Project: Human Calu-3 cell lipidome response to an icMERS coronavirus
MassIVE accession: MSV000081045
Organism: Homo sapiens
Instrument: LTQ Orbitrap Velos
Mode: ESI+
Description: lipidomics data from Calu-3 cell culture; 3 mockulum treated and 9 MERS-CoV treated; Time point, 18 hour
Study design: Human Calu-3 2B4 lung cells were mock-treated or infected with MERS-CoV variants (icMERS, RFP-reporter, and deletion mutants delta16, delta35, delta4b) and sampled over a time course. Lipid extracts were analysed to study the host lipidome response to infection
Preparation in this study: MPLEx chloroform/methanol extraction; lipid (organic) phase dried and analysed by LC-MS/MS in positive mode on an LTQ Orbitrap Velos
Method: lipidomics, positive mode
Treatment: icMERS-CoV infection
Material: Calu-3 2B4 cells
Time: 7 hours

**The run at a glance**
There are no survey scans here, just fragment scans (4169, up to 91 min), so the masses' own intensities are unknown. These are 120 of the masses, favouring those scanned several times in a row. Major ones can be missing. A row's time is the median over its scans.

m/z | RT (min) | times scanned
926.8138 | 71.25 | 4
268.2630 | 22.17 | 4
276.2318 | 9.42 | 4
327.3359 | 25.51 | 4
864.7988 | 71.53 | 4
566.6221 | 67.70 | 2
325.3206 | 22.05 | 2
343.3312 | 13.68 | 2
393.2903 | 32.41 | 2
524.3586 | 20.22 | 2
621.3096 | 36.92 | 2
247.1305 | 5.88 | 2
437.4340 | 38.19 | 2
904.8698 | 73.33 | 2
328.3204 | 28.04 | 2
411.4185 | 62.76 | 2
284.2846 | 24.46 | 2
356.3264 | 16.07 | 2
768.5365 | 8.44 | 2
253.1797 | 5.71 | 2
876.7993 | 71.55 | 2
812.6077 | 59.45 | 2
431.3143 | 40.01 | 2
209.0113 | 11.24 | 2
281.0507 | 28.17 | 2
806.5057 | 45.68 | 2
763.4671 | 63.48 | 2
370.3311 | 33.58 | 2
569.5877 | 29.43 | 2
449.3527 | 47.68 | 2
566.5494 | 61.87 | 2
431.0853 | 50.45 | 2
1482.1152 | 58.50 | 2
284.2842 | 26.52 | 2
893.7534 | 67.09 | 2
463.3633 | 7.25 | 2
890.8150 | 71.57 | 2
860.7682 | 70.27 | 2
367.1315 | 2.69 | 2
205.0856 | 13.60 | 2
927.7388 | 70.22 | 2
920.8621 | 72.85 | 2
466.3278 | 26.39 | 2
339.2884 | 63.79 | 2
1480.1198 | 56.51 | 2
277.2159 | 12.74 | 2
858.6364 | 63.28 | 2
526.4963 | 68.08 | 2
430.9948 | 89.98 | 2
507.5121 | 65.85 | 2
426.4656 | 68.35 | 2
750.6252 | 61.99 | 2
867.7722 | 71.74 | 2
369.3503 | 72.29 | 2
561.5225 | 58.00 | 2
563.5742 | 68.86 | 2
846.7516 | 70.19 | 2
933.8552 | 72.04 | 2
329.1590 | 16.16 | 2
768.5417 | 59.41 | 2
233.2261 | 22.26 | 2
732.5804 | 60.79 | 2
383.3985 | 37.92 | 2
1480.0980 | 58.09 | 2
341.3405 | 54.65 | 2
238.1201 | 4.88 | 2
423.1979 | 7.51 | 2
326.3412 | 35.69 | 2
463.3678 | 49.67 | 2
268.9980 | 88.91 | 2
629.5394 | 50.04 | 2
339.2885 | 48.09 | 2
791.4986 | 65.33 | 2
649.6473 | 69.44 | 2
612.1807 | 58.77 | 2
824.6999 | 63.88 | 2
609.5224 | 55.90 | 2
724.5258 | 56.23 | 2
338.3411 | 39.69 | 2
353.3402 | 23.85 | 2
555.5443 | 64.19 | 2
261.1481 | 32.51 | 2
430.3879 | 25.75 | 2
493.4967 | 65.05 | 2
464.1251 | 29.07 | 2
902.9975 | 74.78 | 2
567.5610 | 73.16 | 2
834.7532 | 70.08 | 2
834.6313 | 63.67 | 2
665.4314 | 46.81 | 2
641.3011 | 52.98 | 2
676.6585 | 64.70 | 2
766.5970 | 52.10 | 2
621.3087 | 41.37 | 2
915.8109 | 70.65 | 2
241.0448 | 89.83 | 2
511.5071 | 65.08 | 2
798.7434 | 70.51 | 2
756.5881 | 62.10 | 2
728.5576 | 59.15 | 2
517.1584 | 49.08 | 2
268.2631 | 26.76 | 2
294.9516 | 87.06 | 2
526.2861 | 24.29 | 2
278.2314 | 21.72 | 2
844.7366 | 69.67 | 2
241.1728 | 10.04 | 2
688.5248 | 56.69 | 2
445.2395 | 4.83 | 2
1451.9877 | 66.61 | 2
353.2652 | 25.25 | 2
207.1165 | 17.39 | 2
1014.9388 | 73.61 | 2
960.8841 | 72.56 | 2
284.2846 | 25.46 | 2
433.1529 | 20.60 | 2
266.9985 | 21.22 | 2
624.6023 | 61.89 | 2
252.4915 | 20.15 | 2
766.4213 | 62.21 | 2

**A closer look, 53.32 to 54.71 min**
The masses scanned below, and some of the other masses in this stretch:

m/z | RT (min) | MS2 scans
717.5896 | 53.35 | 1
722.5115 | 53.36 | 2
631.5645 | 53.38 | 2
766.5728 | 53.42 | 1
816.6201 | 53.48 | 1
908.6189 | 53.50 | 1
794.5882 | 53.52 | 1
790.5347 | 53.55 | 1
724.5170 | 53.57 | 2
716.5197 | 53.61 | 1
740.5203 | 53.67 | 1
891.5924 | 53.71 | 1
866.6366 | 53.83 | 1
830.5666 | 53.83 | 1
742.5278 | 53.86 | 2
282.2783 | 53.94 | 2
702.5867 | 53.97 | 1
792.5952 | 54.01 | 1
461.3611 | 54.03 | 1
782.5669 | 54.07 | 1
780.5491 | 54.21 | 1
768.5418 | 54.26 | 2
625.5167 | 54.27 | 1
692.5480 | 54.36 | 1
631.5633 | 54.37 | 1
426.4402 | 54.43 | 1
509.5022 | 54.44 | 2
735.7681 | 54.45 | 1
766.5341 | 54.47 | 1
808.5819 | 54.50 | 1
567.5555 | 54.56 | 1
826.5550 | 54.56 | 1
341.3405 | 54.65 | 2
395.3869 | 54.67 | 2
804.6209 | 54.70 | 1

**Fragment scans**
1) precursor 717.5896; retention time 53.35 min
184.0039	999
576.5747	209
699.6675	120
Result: Ion formula probably C40H82N2O6P+. A better scan would help confirm this.

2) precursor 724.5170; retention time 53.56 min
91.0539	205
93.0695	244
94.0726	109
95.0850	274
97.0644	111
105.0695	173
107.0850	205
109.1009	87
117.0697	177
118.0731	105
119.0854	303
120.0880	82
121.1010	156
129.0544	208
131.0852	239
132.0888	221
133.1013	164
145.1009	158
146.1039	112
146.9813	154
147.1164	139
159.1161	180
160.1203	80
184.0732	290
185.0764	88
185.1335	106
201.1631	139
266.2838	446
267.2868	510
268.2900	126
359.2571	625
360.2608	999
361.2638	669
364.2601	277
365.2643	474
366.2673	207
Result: Ion formula probably C41H73NO7P+. The selected precursor is its M+2 isotope peak. (p = 0.81)

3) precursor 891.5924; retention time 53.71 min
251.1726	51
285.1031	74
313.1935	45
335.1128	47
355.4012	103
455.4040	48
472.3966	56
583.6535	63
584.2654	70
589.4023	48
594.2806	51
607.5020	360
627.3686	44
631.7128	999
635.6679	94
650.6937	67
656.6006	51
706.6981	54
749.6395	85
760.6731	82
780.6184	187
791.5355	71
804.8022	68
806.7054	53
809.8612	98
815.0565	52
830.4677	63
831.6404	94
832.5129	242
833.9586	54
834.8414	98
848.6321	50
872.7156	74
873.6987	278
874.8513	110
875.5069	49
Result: Ion formula probably C47H88O13P+. Another ion of the same compound would help confirm this. Some main peaks are unassigned, so the spectrum may be mixed.

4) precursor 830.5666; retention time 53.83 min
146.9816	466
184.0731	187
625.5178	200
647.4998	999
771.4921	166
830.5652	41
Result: Ion C46H82NNaO8P+, likely [M+Na]+ of C46H82NO8P; structure open. (p = 0.78). Class: Glycerophospholipids.
Peak formulas, by exact mass: 146.9816 C2H5NaO4P+; 771.4921 C43H73NaO8P+; 830.5652 precursor

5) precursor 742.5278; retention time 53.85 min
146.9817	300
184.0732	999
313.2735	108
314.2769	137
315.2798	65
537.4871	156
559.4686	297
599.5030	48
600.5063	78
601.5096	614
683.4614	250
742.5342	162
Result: Ion formula probably C41H75NO8P+. The selected precursor is its M+2 isotope peak. (p = 0.66)

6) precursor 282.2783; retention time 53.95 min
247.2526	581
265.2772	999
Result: Ion formula probably C18H36NO+. A better scan would help confirm this. (p = 0.69)

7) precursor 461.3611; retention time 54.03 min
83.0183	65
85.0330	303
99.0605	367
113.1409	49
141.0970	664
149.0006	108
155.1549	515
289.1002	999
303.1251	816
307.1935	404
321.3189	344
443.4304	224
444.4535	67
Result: The ion is C29H49O4+. A better scan would help confirm this. Some main peaks are unassigned, so the spectrum may be mixed.

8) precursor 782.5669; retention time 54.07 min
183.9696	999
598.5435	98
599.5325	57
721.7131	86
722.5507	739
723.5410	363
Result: Ion formula probably C44H81NO8P+. A better scan would help confirm this. Some main peaks are unassigned, so the spectrum may be mixed.

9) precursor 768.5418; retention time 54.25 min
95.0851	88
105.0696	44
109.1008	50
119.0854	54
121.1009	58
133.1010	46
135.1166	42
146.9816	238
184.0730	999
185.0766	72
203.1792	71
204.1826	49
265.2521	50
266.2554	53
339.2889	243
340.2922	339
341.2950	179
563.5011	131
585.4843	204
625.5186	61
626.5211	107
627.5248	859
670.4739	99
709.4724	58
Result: Neutral losses: C2H8NO4P to 627.5248. Small ions: 121.1009 C9H13+, 119.0854 C9H11+, 95.0851 C7H11+. No formula scored well. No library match.

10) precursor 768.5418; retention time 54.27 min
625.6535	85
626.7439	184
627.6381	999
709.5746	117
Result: Ion formula probably C43H77NO8P+. The selected precursor is its M+2 isotope peak.

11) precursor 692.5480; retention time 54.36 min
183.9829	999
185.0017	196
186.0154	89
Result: Likely inorganic or metal-containing ion. (p = 0.65)

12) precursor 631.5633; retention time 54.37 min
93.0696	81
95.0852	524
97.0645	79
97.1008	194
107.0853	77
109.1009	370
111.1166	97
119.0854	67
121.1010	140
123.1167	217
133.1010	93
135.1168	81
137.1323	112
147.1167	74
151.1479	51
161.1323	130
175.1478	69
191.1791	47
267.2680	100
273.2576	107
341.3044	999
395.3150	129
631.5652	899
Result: Ion C41H75O4+, likely [M+H-H2O]+ of C41H76O5; structure open. (p = 0.91). Class: Glycerolipids.
Peak formulas, by exact mass: 93.0696 C7H9+; 95.0852 C7H11+; 97.0645 C6H9O+; 97.1008 C7H13+; 107.0853 C8H11+; 109.1009 C8H13+; 111.1166 C8H15+; 119.0854 C9H11+; 121.1010 C9H13+; 123.1167 C9H15+; 133.1010 C10H13+; 135.1168 C10H15+; 137.1323 C10H17+; 147.1167 C11H15+; 151.1479 C11H19+; 161.1323 C12H17+; 175.1478 C13H19+; 191.1791 C14H23+; 267.2680 C18H35O+; 273.2576 C20H33+; 341.3044 C21H41O3+; 395.3150 C24H43O4+; 631.5652 precursor

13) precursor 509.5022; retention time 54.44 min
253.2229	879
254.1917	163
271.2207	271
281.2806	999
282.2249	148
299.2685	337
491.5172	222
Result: The ion is C32H65N2O2+. A better scan would help confirm this. Some main peaks are unassigned, so the spectrum may be mixed.

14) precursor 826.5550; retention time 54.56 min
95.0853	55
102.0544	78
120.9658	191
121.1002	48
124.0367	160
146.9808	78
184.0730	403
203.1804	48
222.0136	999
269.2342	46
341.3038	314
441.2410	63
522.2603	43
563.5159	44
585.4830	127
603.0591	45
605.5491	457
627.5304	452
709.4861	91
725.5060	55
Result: Small ions: 102.0544 C4H8NO2+, 95.0853 C7H11+. No formula scored well. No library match.

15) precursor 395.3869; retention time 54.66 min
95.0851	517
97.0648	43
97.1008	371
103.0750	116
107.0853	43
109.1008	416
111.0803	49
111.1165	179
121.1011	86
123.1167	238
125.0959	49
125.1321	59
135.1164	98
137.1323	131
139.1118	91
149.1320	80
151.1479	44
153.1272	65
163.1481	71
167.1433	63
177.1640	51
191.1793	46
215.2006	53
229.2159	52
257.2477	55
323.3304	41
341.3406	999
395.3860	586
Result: Ion formula probably C26H51O2+. (p = 0.89).
Peak formulas, by exact mass: 95.0851 C7H11+; 97.0648 C6H9O+; 97.1008 C7H13+; 103.0750 C5H11O2+; 107.0853 C8H11+; 109.1008 C8H13+; 111.0803 C7H11O+; 111.1165 C8H15+; 121.1011 C9H13+; 123.1167 C9H15+; 125.0959 C8H13O+; 125.1321 C9H17+; 135.1164 C10H15+; 137.1323 C10H17+; 139.1118 C9H15O+; 149.1320 C11H17+; 151.1479 C11H19+; 153.1272 C10H17O+; 163.1481 C12H19+; 167.1433 C11H19O+; 177.1640 C13H21+; 191.1793 C14H23+; 215.2006 C13H27O2+; 229.2159 C14H29O2+; 257.2477 C16H33O2+; 323.3304 C22H43O+; 341.3406 C22H45O2+; 395.3860 precursor

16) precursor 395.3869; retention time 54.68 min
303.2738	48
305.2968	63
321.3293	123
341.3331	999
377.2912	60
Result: Ion formula probably C26H51O2+. A better scan would help confirm this. Some main peaks are unassigned, so the spectrum may be mixed.

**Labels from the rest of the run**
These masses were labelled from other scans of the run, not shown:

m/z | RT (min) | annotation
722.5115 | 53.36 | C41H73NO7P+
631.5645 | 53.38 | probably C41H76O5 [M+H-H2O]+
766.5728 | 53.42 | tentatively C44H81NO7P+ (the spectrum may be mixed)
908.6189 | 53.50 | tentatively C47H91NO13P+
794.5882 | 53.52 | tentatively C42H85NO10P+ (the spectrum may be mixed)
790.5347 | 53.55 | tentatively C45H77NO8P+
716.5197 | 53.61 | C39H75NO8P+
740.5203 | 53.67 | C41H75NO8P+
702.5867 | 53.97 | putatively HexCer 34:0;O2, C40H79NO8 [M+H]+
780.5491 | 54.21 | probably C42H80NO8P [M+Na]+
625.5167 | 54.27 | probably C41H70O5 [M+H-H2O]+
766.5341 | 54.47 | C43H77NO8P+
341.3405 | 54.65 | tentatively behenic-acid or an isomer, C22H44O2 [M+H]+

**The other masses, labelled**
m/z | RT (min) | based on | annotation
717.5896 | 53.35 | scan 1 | tentatively C40H82N2O6P+
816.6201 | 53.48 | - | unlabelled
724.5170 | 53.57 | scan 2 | perhaps an isotope peak of C41H73NO7P+
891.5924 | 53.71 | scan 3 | tentatively C47H88O13P+ (the spectrum may be mixed)
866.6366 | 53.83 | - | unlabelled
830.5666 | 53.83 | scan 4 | probably C46H82NO8P [M+Na]+
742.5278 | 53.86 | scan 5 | perhaps an isotope peak of C41H75NO8P+
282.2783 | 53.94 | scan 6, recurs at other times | tentatively C18H36NO+ (perhaps background, or a peak's tail)
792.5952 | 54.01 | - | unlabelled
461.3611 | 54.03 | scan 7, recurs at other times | probably C29H49O4+ (the spectrum may be mixed) (perhaps background, or a peak's tail)
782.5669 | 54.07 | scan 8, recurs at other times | tentatively C44H81NO8P+ (the spectrum may be mixed) (perhaps background, or a peak's tail)
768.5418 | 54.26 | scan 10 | perhaps an isotope peak of C43H77NO8P+
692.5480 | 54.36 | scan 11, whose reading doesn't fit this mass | unlabelled
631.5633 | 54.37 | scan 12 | probably C41H76O5 [M+H-H2O]+
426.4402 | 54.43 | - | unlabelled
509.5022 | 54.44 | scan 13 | probably C32H65N2O2+ (the spectrum may be mixed)
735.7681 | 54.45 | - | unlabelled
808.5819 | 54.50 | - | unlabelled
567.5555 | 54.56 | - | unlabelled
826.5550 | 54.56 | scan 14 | unlabelled
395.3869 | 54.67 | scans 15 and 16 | tentatively C26H51O2+
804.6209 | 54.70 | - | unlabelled